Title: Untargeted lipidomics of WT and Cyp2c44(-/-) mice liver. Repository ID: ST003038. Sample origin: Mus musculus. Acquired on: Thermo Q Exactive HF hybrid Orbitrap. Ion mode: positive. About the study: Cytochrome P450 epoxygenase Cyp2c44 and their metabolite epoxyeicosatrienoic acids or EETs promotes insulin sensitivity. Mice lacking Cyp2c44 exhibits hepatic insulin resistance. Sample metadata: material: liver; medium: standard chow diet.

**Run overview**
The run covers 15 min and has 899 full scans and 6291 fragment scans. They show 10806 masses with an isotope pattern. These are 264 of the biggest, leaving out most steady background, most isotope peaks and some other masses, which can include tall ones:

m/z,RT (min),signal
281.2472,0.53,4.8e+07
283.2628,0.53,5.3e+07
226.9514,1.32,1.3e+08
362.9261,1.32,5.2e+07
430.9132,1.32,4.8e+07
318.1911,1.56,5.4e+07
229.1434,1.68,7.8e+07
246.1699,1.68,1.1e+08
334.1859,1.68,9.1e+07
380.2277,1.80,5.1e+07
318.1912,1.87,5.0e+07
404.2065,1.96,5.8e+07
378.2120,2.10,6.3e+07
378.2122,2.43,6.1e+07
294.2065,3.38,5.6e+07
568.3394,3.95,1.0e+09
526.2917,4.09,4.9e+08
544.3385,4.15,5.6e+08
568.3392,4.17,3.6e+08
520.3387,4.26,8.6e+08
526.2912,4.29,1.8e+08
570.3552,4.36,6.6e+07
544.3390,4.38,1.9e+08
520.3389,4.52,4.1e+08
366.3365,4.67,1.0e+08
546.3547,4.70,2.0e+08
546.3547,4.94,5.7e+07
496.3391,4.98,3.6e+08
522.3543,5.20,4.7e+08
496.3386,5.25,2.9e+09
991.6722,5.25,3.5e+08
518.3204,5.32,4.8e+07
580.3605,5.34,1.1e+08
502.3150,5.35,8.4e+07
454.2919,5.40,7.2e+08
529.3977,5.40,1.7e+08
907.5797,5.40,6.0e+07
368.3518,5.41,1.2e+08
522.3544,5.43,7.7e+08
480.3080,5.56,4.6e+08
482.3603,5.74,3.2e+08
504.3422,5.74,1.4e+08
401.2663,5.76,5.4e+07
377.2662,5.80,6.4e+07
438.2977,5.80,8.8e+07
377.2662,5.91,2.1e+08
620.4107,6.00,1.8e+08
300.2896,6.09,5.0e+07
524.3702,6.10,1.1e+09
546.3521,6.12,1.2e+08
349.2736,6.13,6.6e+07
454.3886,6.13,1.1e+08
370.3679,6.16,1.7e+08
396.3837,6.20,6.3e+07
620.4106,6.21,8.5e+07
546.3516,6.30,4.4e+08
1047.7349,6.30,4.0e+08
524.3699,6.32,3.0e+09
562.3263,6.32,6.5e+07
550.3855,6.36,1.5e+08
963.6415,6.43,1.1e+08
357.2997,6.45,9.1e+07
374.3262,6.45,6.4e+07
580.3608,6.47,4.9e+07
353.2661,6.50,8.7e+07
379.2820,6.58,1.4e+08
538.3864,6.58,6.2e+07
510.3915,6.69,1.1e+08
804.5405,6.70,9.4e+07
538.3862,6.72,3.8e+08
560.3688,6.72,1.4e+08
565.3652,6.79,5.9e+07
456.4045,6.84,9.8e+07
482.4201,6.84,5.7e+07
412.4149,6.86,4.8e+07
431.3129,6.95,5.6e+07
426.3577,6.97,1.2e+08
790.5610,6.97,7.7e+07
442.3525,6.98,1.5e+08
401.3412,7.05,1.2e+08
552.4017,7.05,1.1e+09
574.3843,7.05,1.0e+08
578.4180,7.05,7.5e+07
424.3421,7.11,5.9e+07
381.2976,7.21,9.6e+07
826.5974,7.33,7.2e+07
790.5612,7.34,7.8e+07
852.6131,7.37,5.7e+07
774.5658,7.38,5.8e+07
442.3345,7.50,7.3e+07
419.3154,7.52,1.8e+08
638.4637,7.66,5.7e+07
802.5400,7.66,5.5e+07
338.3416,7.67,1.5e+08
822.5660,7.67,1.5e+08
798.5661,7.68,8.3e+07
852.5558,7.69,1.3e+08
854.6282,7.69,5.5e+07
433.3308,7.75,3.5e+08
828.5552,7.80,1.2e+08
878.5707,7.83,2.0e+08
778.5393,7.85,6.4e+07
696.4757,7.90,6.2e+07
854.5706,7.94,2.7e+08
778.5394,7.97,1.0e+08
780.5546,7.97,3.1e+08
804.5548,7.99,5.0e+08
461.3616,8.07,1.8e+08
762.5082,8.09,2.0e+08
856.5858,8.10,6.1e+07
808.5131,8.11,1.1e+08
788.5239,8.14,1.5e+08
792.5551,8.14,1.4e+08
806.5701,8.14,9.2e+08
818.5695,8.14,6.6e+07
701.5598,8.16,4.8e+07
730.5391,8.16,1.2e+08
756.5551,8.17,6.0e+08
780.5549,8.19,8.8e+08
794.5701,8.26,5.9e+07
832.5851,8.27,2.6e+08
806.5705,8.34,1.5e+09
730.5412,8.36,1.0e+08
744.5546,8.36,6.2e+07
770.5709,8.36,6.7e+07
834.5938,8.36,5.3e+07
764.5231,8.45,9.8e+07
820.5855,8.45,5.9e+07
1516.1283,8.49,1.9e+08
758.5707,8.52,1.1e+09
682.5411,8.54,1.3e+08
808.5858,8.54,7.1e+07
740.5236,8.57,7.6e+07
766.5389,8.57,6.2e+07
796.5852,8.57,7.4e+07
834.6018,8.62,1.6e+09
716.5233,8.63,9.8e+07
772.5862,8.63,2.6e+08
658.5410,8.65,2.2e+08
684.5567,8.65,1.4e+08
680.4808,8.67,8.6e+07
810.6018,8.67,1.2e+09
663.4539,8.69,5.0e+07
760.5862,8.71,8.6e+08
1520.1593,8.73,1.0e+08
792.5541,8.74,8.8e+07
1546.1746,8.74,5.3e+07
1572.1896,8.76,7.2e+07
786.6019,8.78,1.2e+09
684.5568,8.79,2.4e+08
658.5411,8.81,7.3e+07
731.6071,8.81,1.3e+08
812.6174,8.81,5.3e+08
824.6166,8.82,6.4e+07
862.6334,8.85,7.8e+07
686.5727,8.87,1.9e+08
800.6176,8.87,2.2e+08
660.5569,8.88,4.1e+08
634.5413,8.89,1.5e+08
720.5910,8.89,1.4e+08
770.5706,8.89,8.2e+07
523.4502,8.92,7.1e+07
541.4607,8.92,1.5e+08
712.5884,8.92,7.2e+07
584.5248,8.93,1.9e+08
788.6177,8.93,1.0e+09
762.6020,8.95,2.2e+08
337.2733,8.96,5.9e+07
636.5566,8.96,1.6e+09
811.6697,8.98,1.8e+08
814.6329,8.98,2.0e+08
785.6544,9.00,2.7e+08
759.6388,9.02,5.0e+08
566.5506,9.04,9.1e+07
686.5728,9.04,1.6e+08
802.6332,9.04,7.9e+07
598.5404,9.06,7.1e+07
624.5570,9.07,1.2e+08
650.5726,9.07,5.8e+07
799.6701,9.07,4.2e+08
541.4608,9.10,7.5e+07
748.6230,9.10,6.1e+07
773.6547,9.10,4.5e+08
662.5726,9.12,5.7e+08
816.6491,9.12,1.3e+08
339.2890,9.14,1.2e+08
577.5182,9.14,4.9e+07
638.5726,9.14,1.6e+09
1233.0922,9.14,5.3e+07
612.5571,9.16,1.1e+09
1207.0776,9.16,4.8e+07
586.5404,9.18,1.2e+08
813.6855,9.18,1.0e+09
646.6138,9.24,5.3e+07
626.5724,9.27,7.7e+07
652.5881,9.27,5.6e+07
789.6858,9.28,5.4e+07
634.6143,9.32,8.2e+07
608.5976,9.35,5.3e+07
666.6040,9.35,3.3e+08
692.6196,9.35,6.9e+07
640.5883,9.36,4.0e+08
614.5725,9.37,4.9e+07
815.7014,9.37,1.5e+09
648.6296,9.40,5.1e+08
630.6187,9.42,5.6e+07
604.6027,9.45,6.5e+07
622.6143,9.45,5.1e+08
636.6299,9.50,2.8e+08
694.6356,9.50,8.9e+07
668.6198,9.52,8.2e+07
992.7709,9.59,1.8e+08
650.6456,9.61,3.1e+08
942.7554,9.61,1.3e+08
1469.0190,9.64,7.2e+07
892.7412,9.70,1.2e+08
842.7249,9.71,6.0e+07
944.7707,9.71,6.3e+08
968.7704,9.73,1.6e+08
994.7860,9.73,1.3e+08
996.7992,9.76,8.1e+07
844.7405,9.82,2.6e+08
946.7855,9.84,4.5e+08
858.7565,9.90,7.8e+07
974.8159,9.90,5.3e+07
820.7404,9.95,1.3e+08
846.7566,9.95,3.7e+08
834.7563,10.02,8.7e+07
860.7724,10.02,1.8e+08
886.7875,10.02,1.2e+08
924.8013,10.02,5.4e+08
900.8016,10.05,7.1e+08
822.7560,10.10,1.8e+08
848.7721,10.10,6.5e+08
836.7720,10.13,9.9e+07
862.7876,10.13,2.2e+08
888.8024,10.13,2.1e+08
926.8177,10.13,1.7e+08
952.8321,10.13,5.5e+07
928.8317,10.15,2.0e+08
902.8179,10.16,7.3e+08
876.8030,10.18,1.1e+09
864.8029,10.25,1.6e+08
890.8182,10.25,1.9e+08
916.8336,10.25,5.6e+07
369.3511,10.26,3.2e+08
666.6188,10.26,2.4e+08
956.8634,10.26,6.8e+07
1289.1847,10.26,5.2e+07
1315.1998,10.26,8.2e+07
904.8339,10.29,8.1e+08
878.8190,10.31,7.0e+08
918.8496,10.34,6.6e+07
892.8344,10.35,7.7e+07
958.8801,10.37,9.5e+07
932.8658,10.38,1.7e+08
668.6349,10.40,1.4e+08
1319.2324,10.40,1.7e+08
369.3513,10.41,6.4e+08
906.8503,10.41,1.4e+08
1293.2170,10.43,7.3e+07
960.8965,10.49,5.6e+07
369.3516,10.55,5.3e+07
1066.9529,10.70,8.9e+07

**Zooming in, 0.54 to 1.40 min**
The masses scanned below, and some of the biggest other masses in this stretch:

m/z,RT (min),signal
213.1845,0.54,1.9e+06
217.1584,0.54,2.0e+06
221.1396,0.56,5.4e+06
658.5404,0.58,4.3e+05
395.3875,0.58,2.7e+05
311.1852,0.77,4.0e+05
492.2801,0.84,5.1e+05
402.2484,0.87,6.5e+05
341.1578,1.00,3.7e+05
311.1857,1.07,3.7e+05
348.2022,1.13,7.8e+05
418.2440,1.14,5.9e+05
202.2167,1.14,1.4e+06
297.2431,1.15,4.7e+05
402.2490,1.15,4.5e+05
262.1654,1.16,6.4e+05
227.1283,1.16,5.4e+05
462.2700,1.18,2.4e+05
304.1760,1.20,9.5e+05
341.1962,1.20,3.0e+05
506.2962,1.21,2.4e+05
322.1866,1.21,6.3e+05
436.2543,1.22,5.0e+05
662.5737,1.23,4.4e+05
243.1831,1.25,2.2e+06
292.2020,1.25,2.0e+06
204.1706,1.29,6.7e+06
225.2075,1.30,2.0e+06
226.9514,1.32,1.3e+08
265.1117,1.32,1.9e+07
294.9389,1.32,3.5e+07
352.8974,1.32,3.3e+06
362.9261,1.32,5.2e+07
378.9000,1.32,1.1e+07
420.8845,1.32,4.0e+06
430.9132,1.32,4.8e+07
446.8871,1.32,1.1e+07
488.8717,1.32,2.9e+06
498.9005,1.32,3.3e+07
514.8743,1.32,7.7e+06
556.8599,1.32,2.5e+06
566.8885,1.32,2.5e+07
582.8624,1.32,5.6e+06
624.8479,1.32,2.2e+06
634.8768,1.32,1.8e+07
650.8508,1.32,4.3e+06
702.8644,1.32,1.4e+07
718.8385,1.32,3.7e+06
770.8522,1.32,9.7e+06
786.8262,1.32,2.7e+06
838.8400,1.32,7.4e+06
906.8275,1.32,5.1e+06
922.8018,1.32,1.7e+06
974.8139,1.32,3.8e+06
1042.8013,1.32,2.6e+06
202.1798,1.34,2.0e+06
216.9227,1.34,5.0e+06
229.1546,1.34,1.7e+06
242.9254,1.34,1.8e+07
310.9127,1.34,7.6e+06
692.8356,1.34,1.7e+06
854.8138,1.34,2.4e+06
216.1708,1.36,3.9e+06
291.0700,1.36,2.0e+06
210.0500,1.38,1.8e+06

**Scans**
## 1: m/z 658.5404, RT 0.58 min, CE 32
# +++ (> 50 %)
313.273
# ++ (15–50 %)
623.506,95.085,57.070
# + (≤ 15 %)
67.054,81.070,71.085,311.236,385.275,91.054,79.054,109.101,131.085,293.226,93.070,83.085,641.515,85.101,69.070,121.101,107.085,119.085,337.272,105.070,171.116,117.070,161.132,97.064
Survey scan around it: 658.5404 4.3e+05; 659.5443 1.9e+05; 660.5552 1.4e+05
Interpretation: Likely formula C41H68O5 ([M+NH4]+, ion C41H72NO5+). (p = 0.99). Class: Glycerolipids.
Peak assignments:
  57.070: C4H9+
  67.054: C5H7+
  69.070: C5H9+
  71.085: C5H11+
  79.054: C6H7+
  81.070: C6H9+
  83.085: C6H11+
  85.101: C6H13+
  91.054: C7H7+
  93.070: C7H9+
  95.085: C7H11+
  97.064: C6H9O+
  105.070: C8H9+
  107.085: C8H11+
  109.101: C8H13+
  117.070: C9H9+
  119.085: C9H11+
  131.085: C10H11+
  161.132: C12H17+
  171.116: C13H15+
  293.226: C22H29+
  311.236: C22H31O+
  313.273: C19H37O3+
  337.272: C21H37O3+
  385.275: C25H37O3+
  623.506: C41H67O4+ (loss of H2O + NH3)
  641.515: C41H69O5+ (loss of NH3)

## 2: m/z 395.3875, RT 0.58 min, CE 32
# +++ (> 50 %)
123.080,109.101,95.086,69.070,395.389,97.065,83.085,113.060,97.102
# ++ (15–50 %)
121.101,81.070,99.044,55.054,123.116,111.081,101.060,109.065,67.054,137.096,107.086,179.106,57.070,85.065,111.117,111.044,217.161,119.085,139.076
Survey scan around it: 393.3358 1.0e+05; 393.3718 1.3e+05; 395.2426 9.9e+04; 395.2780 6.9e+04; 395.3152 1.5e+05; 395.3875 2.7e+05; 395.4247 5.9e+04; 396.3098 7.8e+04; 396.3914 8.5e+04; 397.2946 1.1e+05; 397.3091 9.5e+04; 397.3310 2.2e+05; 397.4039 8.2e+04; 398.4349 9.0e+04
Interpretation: Tentative composition C26H51O2+. (p = 0.76) The spectrum may be mixed.
Peak assignments:
  55.054: C4H7+
  57.070: C4H9+
  67.054: C5H7+
  69.070: C5H9+
  81.070: C6H9+
  83.085: C6H11+
  85.065: C5H9O+
  95.086: C7H11+
  97.065: C6H9O+
  97.102: C7H13+
  99.044: C5H7O2+
  101.060: C5H9O2+
  107.086: C8H11+
  109.065: C7H9O+
  109.101: C8H13+
  111.081: C7H11O+
  111.117: C8H15+
  113.060: C6H9O2+
  119.085: C9H11+
  137.096: C9H13O+
  395.389: precursor

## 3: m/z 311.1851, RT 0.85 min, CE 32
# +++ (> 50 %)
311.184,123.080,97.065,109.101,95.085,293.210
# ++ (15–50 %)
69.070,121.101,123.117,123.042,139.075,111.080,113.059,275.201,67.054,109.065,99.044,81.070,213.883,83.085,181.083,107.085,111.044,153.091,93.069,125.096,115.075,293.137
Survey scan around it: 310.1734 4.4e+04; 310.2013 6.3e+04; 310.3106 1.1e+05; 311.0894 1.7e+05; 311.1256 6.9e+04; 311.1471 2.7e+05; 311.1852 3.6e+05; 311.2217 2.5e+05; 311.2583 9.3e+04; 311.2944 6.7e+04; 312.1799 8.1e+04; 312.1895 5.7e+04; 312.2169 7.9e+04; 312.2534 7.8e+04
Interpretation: Tentative composition C15H28NaO5+. (p = 0.50) The spectrum may be mixed.
Peak assignments:
  67.054: C5H7+
  69.070: C5H9+
  81.070: C6H9+
  83.085: C6H11+
  93.069: C7H9+
  95.085: C7H11+
  97.065: C6H9O+
  99.044: C5H7O2+
  107.085: C8H11+
  109.065: C7H9O+
  109.101: C8H13+
  111.044: C6H7O2+
  111.080: C7H11O+
  113.059: C6H9O2+
  115.075: C6H11O2+
  123.042: C5H8NaO2+
  125.096: C8H13O+
  139.075: C8H11O2+
  153.091: C9H13O2+
  181.083: C8H14NaO3+
  311.184: precursor

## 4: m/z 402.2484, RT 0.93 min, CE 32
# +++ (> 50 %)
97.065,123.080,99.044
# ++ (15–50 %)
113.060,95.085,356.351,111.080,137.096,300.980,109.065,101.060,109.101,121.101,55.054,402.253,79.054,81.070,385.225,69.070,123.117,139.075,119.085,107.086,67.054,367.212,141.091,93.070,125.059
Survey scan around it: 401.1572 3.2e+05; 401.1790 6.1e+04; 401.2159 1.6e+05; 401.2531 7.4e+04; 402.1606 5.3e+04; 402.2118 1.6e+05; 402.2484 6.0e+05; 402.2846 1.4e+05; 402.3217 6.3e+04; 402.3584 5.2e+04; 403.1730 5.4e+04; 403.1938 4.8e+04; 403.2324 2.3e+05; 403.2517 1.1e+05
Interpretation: Tentative composition C20H36NO7+. (p = 0.68).
Peak assignments:
  55.054: C4H7+
  67.054: C5H7+
  69.070: C5H9+
  79.054: C6H7+
  81.070: C6H9+
  93.070: C7H9+
  95.085: C7H11+
  97.065: C6H9O+
  99.044: C5H7O2+
  101.060: C5H9O2+
  107.086: C8H11+
  109.065: C7H9O+
  109.101: C8H13+
  111.080: C7H11O+
  113.060: C6H9O2+
  119.085: C9H11+
  125.059: C7H9O2+
  137.096: C9H13O+
  139.075: C8H11O2+
  141.091: C8H13O2+
  367.212: C20H31O6+ (loss of H2O + NH3)

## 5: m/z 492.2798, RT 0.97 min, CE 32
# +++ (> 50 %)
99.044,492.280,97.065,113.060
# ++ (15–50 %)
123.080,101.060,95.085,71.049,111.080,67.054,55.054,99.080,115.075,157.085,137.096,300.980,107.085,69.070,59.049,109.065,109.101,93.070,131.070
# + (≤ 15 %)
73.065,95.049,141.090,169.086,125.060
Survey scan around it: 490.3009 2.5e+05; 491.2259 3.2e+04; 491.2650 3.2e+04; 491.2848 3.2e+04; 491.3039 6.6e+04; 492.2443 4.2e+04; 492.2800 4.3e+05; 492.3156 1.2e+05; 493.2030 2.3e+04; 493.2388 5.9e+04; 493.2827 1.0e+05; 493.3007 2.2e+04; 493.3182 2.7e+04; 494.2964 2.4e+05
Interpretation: Tentative composition C23H42NO10+. This scan alone may not settle the call. (p = 0.90).
Peak assignments:
  55.054: C4H7+
  59.049: C3H7O+
  67.054: C5H7+
  69.070: C5H9+
  71.049: C4H7O+
  73.065: C4H9O+
  93.070: C7H9+
  95.049: C6H7O+
  95.085: C7H11+
  97.065: C6H9O+
  99.044: C5H7O2+
  99.080: C6H11O+
  101.060: C5H9O2+
  107.085: C8H11+
  109.065: C7H9O+
  109.101: C8H13+
  111.080: C7H11O+
  113.060: C6H9O2+
  115.075: C6H11O2+
  125.060: C7H9O2+
  131.070: C6H11O3+
  137.096: C9H13O+
  141.090: C8H13O2+
  157.085: C8H13O3+
  169.086: C9H13O3+
  492.280: precursor

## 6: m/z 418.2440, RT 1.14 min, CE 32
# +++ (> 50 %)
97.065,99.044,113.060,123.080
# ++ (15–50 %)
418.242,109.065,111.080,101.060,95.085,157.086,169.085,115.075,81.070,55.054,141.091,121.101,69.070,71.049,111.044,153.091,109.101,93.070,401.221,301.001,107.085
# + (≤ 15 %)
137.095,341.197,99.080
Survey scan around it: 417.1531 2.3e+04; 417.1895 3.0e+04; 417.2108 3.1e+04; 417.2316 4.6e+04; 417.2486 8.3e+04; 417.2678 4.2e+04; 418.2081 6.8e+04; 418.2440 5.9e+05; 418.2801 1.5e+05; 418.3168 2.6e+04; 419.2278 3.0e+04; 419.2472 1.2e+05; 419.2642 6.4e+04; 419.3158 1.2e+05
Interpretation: Tentative composition C20H36NO8+. (p = 0.80).
Peak assignments:
  55.054: C4H7+
  69.070: C5H9+
  71.049: C4H7O+
  81.070: C6H9+
  93.070: C7H9+
  95.085: C7H11+
  97.065: C6H9O+
  99.044: C5H7O2+
  99.080: C6H11O+
  101.060: C5H9O2+
  107.085: C8H11+
  109.065: C7H9O+
  109.101: C8H13+
  111.044: C6H7O2+
  111.080: C7H11O+
  113.060: C6H9O2+
  115.075: C6H11O2+
  137.095: C9H13O+
  141.091: C8H13O2+
  153.091: C9H13O2+
  157.086: C8H13O3+
  169.085: C9H13O3+
  341.197: C18H29O6+ (loss of C2H7NO2)
  418.242: precursor

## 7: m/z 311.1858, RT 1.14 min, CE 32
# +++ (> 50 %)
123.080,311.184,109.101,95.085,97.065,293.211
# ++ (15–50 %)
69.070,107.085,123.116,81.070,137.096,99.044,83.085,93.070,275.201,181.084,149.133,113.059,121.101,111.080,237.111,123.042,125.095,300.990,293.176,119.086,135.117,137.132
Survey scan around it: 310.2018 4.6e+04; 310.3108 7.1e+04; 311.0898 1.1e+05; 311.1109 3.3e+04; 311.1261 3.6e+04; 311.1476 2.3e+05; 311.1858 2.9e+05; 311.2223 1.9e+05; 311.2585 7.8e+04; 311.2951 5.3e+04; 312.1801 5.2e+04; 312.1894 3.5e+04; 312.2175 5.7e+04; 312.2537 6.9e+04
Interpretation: Tentative composition C17H27O5+. This scan alone may not settle the call. (p = 0.83) The spectrum may be mixed.
Peak assignments:
  69.070: C5H9+
  81.070: C6H9+
  83.085: C6H11+
  93.070: C7H9+
  95.085: C7H11+
  97.065: C6H9O+
  99.044: C5H7O2+
  107.085: C8H11+
  109.101: C8H13+
  111.080: C7H11O+
  113.059: C6H9O2+
  119.086: C9H11+
  125.095: C8H13O+
  135.117: C10H15+
  137.096: C9H13O+
  137.132: C10H17+
  149.133: C11H17+
  237.111: C13H17O4+ (loss of C4H10O)
  311.184: precursor

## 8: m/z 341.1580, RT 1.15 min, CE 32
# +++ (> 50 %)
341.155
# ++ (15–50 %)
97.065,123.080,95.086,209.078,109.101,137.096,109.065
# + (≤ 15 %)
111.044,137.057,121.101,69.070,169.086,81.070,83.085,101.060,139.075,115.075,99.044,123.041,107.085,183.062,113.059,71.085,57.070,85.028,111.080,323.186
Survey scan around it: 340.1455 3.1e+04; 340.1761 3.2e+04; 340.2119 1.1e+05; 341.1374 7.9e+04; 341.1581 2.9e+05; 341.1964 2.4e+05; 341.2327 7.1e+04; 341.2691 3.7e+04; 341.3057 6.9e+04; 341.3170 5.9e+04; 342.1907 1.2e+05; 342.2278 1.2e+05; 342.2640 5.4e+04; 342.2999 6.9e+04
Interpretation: Likely formula C15H26O7 ([M+Na]+, ion C15H26NaO7+). This scan alone may not settle the call. (p = 0.72) The spectrum may be mixed.
Peak assignments:
  57.070: C4H9+
  69.070: C5H9+
  71.085: C5H11+
  81.070: C6H9+
  83.085: C6H11+
  85.028: C4H5O2+
  95.086: C7H11+
  97.065: C6H9O+
  99.044: C5H7O2+
  101.060: C5H9O2+
  107.085: C8H11+
  109.065: C7H9O+
  109.101: C8H13+
  111.044: C6H7O2+
  111.080: C7H11O+
  113.059: C6H9O2+
  115.075: C6H11O2+
  123.041: C5H8NaO2+
  137.057: C6H10NaO2+
  137.096: C9H13O+
  139.075: C8H11O2+
  169.086: C9H13O3+
  183.062: C7H12NaO4+
  209.078: C9H14NaO4+
  341.155: precursor

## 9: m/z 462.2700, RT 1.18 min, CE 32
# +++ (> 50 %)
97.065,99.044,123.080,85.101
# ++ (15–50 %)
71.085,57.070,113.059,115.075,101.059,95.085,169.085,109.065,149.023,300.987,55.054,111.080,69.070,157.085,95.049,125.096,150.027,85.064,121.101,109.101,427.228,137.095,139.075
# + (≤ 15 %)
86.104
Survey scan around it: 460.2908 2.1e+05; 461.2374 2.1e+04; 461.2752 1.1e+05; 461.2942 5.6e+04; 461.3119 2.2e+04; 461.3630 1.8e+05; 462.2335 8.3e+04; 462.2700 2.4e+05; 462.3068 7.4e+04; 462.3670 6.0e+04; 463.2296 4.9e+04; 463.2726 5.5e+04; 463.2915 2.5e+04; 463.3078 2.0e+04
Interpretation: Tentative formulas, best first: C22H40NO9+ 0.58. If C22H40NO9+: fragment formulas: 169.085 C9H13O3+, 157.085 C8H13O3+, 149.023 C8H5O3+, 139.075 C8H11O2+, 137.095 C9H13O+, 125.096 C8H13O+, 115.075 C6H11O2+, 113.059 C6H9O2+, 111.080 C7H11O+, 109.101 C8H13+, 109.065 C7H9O+, 101.059 C5H9O2+, 99.044 C5H7O2+, 97.065 C6H9O+, 95.085 C7H11+, 95.049 C6H7O+, 85.101 C6H13+, 85.064 C5H9O+, 71.085 C5H11+, 69.070 C5H9+, 57.070 C4H9+, 55.054 C4H7+.

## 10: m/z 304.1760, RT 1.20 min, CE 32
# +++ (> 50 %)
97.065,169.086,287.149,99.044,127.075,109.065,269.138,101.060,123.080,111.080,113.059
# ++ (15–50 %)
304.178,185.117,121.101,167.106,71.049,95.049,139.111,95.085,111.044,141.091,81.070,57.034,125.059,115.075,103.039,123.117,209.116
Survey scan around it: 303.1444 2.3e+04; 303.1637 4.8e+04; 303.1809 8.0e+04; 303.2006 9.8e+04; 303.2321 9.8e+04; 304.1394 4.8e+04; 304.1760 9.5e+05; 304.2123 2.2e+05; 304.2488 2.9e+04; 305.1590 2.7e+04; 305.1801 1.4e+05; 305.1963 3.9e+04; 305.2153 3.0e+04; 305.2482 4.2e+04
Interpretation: Ion formula C14H26NO6+; adduct and structure open. (p = 0.99).
Peak assignments:
  57.034: C3H5O+
  71.049: C4H7O+
  81.070: C6H9+
  95.049: C6H7O+
  95.085: C7H11+
  97.065: C6H9O+
  99.044: C5H7O2+
  101.060: C5H9O2+
  103.039: C4H7O3+
  109.065: C7H9O+
  111.044: C6H7O2+
  111.080: C7H11O+
  113.059: C6H9O2+
  115.075: C6H11O2+
  125.059: C7H9O2+
  127.075: C7H11O2+
  139.111: C9H15O+
  141.091: C8H13O2+
  167.106: C10H15O2+
  169.086: C9H13O3+
  185.117: C10H17O3+
  209.116: C12H17O3+
  269.138: C14H21O5+ (loss of H2O + NH3)
  287.149: C14H23O6+ (loss of NH3)
  304.178: precursor

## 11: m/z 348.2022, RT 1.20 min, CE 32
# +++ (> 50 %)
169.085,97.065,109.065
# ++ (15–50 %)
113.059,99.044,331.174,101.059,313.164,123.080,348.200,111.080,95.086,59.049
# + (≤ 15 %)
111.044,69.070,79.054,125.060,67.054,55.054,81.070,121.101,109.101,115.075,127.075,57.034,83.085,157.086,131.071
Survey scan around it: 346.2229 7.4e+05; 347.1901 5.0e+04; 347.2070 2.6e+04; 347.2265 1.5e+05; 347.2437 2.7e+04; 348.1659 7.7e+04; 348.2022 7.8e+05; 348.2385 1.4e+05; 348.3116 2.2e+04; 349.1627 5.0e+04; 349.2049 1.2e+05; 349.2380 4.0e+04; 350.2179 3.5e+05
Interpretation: Likely formula C16H26O7 ([M+NH4]+, ion C16H30NO7+). (p = 0.94).
Peak assignments:
  55.054: C4H7+
  57.034: C3H5O+
  59.049: C3H7O+
  67.054: C5H7+
  69.070: C5H9+
  79.054: C6H7+
  81.070: C6H9+
  83.085: C6H11+
  95.086: C7H11+
  97.065: C6H9O+
  99.044: C5H7O2+
  101.059: C5H9O2+
  109.065: C7H9O+
  109.101: C8H13+
  111.044: C6H7O2+
  111.080: C7H11O+
  113.059: C6H9O2+
  115.075: C6H11O2+
  125.060: C7H9O2+
  127.075: C7H11O2+
  131.071: C6H11O3+
  157.086: C8H13O3+
  169.085: C9H13O3+
  313.164: C16H25O6+ (loss of H2O + NH3)
  331.174: C16H27O7+ (loss of NH3)
  348.200: precursor

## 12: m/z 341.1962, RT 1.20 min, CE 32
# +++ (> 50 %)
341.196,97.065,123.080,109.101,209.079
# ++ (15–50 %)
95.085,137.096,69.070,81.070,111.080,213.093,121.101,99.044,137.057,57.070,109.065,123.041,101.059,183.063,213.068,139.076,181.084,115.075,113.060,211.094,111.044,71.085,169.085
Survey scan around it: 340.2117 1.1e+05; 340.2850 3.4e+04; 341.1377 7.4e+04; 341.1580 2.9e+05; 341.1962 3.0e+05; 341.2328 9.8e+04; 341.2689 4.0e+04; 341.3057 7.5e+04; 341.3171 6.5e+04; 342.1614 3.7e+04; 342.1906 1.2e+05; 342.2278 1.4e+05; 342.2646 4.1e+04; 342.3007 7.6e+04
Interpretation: Tentative composition C18H29O6+. The call may need more than this one scan. (p = 0.80) The spectrum may be mixed.
Peak assignments:
  57.070: C4H9+
  69.070: C5H9+
  71.085: C5H11+
  81.070: C6H9+
  95.085: C7H11+
  97.065: C6H9O+
  99.044: C5H7O2+
  101.059: C5H9O2+
  109.065: C7H9O+
  109.101: C8H13+
  111.044: C6H7O2+
  111.080: C7H11O+
  113.060: C6H9O2+
  115.075: C6H11O2+
  137.096: C9H13O+
  139.076: C8H11O2+
  169.085: C9H13O3+
  341.196: precursor

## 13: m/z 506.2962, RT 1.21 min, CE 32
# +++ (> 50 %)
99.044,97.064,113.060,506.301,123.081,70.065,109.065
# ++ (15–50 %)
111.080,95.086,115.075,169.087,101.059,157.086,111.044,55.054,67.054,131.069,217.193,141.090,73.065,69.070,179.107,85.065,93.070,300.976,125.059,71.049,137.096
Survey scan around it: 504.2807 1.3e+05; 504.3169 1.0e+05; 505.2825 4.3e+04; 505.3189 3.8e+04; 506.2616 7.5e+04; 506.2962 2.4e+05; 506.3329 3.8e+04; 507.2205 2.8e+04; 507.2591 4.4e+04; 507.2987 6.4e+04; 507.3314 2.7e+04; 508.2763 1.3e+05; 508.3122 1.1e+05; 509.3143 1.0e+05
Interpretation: Tentative formulas, best first: C24H44NO10+ 0.64. If C24H44NO10+: fragments: 217.193 C16H25+, 179.107 C11H15O2+, 169.087 C9H13O3+, 157.086 C8H13O3+, 141.090 C8H13O2+, 137.096 C9H13O+, 131.069 C6H11O3+, 125.059 C7H9O2+, 115.075 C6H11O2+, 113.060 C6H9O2+, 111.080 C7H11O+, 111.044 C6H7O2+, 109.065 C7H9O+, 101.059 C5H9O2+, 99.044 C5H7O2+, 97.064 C6H9O+, 95.086 C7H11+, 93.070 C7H9+, 85.065 C5H9O+, 73.065 C4H9O+, 71.049 C4H7O+, 69.070 C5H9+, 67.054 C5H7+, 55.054 C4H7+.

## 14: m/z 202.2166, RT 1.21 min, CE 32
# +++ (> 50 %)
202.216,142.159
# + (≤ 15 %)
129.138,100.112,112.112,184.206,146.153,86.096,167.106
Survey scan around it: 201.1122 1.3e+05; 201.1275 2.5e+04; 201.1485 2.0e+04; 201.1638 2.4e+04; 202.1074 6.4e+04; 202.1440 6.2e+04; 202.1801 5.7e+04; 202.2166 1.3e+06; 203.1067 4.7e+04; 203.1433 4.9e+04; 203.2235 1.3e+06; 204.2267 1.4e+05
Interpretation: Likely formula C12H27NO ([M+H]+, ion C12H28NO+). (p = 0.97). Class: Organonitrogen compounds.
Peak assignments:
  100.112: C6H14N+
  142.159: C9H20N+ (loss of C3H8O)
  184.206: C12H26N+ (loss of H2O)
  202.216: precursor
Chance of each structure for C12H27NO [M+H]+:
  0.16 4-(dibutylamino)butan-2-ol, CCCCN(CCCC)CCC(C)O (in silico)
  0.84 other

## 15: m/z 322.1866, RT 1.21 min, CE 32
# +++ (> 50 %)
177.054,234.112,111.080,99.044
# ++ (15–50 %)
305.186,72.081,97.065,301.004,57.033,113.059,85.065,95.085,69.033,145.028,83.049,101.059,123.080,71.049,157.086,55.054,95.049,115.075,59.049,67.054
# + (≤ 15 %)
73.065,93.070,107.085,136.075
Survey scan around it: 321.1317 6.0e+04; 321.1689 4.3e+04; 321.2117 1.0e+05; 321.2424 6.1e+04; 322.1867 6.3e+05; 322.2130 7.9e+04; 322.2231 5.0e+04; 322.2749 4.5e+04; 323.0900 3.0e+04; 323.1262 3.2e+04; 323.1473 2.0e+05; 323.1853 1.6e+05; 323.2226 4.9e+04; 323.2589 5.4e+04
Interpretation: Ion formula C14H28NO7+; adduct and structure open. This scan alone may not settle the call. (p = 0.95).
Peak assignments:
  55.054: C4H7+
  57.033: C3H5O+
  59.049: C3H7O+
  67.054: C5H7+
  69.033: C4H5O+
  71.049: C4H7O+
  73.065: C4H9O+
  83.049: C5H7O+
  85.065: C5H9O+
  93.070: C7H9+
  95.049: C6H7O+
  95.085: C7H11+
  97.065: C6H9O+
  99.044: C5H7O2+
  101.059: C5H9O2+
  107.085: C8H11+
  111.080: C7H11O+
  113.059: C6H9O2+
  115.075: C6H11O2+
  145.028: C9H5O2+
  157.086: C8H13O3+
  177.054: C10H9O3+
  234.112: C13H16NO3+

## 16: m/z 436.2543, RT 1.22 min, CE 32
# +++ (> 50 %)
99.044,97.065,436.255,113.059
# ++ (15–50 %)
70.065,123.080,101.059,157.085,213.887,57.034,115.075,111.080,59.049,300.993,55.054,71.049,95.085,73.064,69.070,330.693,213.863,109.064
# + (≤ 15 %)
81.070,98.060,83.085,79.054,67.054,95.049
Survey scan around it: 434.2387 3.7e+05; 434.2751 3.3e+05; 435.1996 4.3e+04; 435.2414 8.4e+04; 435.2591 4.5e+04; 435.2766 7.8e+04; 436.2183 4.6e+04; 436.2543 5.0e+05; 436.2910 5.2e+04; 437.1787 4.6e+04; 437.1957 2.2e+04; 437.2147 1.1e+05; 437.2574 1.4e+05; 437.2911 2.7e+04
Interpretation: Ion formula C20H38NO9+; adduct and structure open. (p = 0.96).
Peak assignments:
  55.054: C4H7+
  57.034: C3H5O+
  59.049: C3H7O+
  67.054: C5H7+
  69.070: C5H9+
  71.049: C4H7O+
  73.064: C4H9O+
  79.054: C6H7+
  81.070: C6H9+
  83.085: C6H11+
  95.049: C6H7O+
  95.085: C7H11+
  97.065: C6H9O+
  99.044: C5H7O2+
  101.059: C5H9O2+
  109.064: C7H9O+
  111.080: C7H11O+
  113.059: C6H9O2+
  115.075: C6H11O2+
  157.085: C8H13O3+
  436.255: precursor

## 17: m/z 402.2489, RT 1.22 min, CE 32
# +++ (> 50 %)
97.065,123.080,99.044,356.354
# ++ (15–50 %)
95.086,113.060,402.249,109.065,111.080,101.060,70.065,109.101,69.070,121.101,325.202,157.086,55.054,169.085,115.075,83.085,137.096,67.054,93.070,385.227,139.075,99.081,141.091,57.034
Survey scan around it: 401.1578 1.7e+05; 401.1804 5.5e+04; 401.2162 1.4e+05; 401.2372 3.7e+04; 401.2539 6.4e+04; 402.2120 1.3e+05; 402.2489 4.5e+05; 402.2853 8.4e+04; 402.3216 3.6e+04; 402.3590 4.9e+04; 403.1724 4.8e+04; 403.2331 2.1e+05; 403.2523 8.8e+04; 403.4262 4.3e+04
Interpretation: Tentative composition C20H36NO7+. (p = 0.68).
Peak assignments:
  55.054: C4H7+
  57.034: C3H5O+
  67.054: C5H7+
  69.070: C5H9+
  83.085: C6H11+
  93.070: C7H9+
  95.086: C7H11+
  97.065: C6H9O+
  99.044: C5H7O2+
  99.081: C6H11O+
  101.060: C5H9O2+
  109.065: C7H9O+
  109.101: C8H13+
  111.080: C7H11O+
  113.060: C6H9O2+
  115.075: C6H11O2+
  137.096: C9H13O+
  139.075: C8H11O2+
  141.091: C8H13O2+
  157.086: C8H13O3+
  169.085: C9H13O3+
  325.202: C18H29O5+ (loss of C2H7NO2)
  402.249: precursor

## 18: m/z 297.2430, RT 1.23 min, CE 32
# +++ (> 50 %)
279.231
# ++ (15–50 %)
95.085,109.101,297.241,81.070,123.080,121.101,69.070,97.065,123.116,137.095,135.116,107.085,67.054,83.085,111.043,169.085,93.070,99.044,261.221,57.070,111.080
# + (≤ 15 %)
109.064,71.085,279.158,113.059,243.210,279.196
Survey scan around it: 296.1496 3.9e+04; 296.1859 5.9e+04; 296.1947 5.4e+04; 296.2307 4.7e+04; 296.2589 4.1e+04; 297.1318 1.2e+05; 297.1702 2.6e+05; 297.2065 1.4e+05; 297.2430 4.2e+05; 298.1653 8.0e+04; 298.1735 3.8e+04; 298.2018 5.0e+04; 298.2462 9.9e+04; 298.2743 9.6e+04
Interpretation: Ion formula C18H33O3+; adduct and structure open. (p = 1.00).
Peak assignments:
  57.070: C4H9+
  67.054: C5H7+
  69.070: C5H9+
  71.085: C5H11+
  81.070: C6H9+
  83.085: C6H11+
  93.070: C7H9+
  95.085: C7H11+
  97.065: C6H9O+
  99.044: C5H7O2+
  107.085: C8H11+
  109.064: C7H9O+
  109.101: C8H13+
  111.043: C6H7O2+
  111.080: C7H11O+
  113.059: C6H9O2+
  135.116: C10H15+
  137.095: C9H13O+
  169.085: C9H13O3+
  243.210: C18H27+ (loss of 3 H2O)
  261.221: C18H29O+ (loss of 2 H2O)
  279.231: C18H31O2+ (loss of H2O)
  297.241: precursor

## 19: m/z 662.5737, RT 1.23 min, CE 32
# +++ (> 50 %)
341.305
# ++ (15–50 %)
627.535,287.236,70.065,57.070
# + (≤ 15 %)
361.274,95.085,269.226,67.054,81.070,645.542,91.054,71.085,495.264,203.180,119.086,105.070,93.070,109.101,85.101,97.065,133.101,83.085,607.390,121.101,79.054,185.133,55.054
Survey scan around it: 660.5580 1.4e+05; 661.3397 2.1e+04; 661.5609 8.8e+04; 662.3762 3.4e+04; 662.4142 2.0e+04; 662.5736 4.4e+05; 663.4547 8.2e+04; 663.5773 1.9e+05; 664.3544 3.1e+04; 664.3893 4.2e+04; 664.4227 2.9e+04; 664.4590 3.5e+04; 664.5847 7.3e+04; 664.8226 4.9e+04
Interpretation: Ion formula C41H76NO5+; adduct and structure open. (p = 0.99). Class: Glycerolipids.
Peak assignments:
  55.054: C4H7+
  57.070: C4H9+
  67.054: C5H7+
  71.085: C5H11+
  79.054: C6H7+
  81.070: C6H9+
  83.085: C6H11+
  85.101: C6H13+
  91.054: C7H7+
  93.070: C7H9+
  95.085: C7H11+
  97.065: C6H9O+
  105.070: C8H9+
  109.101: C8H13+
  119.086: C9H11+
  133.101: C10H13+
  185.133: C14H17+
  203.180: C15H23+
  269.226: C20H29+
  287.236: C20H31O+
  341.305: C21H41O3+
  361.274: C23H37O3+
  627.535: C41H71O4+ (loss of H2O + NH3)
  645.542: C41H73O5+ (loss of NH3)

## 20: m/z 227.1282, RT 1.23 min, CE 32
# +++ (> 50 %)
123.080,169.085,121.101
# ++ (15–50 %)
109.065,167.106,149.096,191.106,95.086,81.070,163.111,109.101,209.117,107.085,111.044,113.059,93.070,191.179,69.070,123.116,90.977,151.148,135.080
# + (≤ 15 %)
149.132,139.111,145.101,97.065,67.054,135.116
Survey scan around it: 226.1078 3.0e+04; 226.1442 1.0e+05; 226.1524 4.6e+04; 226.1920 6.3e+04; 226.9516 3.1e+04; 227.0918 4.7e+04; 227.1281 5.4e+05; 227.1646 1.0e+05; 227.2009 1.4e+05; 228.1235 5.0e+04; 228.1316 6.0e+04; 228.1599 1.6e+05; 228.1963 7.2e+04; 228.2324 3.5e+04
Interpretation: Ion formula C12H19O4+; adduct and structure open. (p = 0.99).
Peak assignments:
  67.054: C5H7+
  69.070: C5H9+
  81.070: C6H9+
  93.070: C7H9+
  95.086: C7H11+
  97.065: C6H9O+
  107.085: C8H11+
  109.065: C7H9O+
  109.101: C8H13+
  111.044: C6H7O2+
  113.059: C6H9O2+
  135.080: C9H11O+ (loss of C3H8O3)
  135.116: C10H15+ (loss of C2H4O4)
  139.111: C9H15O+ (loss of C3H4O3)
  145.101: C11H13+
  149.096: C10H13O+ (loss of C2H6O3)
  149.132: C11H17+ (loss of CH2O4)
  163.111: C11H15O+ (loss of CH2O2 + H2O)
  167.106: C10H15O2+ (loss of C2H4O2)
  169.085: C9H13O3+ (loss of C3H6O)
  191.106: C12H15O2+ (loss of 2 H2O)
  209.117: C12H17O3+ (loss of H2O)

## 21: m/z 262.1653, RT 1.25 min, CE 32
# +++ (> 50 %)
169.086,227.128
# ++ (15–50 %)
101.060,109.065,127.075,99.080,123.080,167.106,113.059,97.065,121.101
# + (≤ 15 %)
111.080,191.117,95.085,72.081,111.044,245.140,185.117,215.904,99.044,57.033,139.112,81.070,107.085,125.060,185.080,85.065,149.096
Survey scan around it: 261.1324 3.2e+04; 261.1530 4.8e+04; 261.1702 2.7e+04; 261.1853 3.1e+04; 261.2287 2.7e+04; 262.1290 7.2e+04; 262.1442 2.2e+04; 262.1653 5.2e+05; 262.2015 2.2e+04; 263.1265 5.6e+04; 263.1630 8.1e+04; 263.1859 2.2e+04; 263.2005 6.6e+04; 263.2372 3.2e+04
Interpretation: Ion formula C12H24NO5+; adduct and structure open. (p = 1.00).
Peak assignments:
  57.033: C3H5O+
  81.070: C6H9+
  85.065: C5H9O+
  95.085: C7H11+
  97.065: C6H9O+
  99.044: C5H7O2+
  99.080: C6H11O+
  101.060: C5H9O2+
  107.085: C8H11+
  109.065: C7H9O+
  111.044: C6H7O2+
  111.080: C7H11O+
  113.059: C6H9O2+
  125.060: C7H9O2+
  127.075: C7H11O2+
  139.112: C9H15O+
  149.096: C10H13O+
  167.106: C10H15O2+
  169.086: C9H13O3+
  185.080: C9H13O4+
  185.117: C10H17O3+ (loss of C2H7NO2)
  227.128: C12H19O4+ (loss of H2O + NH3)
  245.140: C12H21O5+ (loss of NH3)

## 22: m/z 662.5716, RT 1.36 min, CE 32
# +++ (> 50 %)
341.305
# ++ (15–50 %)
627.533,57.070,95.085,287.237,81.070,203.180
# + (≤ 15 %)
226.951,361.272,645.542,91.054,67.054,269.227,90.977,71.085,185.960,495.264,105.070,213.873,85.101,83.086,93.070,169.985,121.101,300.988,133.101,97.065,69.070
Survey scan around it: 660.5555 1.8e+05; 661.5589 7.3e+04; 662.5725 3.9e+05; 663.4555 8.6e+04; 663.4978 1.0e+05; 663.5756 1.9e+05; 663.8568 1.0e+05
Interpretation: [M+NH4]+ of DG 18:0_20:4, C41H72O5 (rule-based lipid annotation). Double-bond positions are not determined.
Peak assignments:
  57.070: C4H9+
  67.054: C5H7+
  69.070: C5H9+
  71.085: C5H11+
  81.070: C6H9+
  83.086: C6H11+
  85.101: C6H13+
  91.054: C7H7+
  93.070: C7H9+
  95.085: C7H11+
  97.065: C6H9O+
  105.070: C8H9+
  133.101: C10H13+
  203.180: C15H23+
  269.227: C20H29+
  287.237: C20H31O+
  341.305: C21H41O3+
  361.272: C23H37O3+
  627.533: C41H71O4+ (loss of H2O + NH3)
  645.542: C41H73O5+ (loss of NH3)

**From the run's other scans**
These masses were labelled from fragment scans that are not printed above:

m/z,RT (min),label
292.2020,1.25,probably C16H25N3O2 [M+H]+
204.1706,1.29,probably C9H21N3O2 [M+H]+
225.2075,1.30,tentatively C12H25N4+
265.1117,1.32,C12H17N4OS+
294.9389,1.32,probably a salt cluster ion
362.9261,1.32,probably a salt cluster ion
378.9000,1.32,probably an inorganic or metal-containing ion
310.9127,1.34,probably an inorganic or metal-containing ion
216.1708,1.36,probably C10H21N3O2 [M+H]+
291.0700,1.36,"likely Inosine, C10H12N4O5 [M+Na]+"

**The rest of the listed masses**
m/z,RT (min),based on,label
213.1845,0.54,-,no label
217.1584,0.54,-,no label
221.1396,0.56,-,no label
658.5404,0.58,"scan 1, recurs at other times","probably C41H68O5 [M+NH4]+ (perhaps background, or a peak's tail)"
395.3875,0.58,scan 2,tentatively C26H51O2+ (the spectrum may be mixed)
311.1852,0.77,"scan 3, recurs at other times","tentatively C15H28NaO5+ (the spectrum may be mixed) (perhaps background, or a peak's tail)"
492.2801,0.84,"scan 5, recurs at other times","tentatively C23H42NO10+ (perhaps background, or a peak's tail)"
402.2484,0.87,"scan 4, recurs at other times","tentatively C20H36NO7+ (perhaps background, or a peak's tail)"
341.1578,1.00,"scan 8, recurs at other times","probably C15H26O7 [M+Na]+ (the spectrum may be mixed) (perhaps background, or a peak's tail)"
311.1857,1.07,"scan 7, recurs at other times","tentatively C17H27O5+ (the spectrum may be mixed) (perhaps background, or a peak's tail)"
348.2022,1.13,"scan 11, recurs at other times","probably C16H26O7 [M+NH4]+ (perhaps background, or a peak's tail)"
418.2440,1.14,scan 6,tentatively C20H36NO8+
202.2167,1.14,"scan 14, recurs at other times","probably C12H27NO [M+H]+ (perhaps background, or a peak's tail)"
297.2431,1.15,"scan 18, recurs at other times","C18H33O3+ (perhaps background, or a peak's tail)"
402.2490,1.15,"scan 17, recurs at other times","tentatively C20H36NO7+ (perhaps background, or a peak's tail)"
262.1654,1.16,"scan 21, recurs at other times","C12H24NO5+ (perhaps background, or a peak's tail)"
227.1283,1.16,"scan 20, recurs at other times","C12H19O4+ (perhaps background, or a peak's tail)"
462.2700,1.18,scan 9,no label
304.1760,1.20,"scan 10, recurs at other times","C14H26NO6+ (perhaps background, or a peak's tail)"
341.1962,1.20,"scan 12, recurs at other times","tentatively C18H29O6+ (the spectrum may be mixed) (perhaps background, or a peak's tail)"
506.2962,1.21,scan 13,no label
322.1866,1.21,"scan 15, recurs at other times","probably C14H28NO7+ (perhaps background, or a peak's tail)"
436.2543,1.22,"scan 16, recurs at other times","C20H38NO9+ (perhaps background, or a peak's tail)"
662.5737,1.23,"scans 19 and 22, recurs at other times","DG 18:0_20:4, C41H72O5 [M+NH4]+ (perhaps background, or a peak's tail)"
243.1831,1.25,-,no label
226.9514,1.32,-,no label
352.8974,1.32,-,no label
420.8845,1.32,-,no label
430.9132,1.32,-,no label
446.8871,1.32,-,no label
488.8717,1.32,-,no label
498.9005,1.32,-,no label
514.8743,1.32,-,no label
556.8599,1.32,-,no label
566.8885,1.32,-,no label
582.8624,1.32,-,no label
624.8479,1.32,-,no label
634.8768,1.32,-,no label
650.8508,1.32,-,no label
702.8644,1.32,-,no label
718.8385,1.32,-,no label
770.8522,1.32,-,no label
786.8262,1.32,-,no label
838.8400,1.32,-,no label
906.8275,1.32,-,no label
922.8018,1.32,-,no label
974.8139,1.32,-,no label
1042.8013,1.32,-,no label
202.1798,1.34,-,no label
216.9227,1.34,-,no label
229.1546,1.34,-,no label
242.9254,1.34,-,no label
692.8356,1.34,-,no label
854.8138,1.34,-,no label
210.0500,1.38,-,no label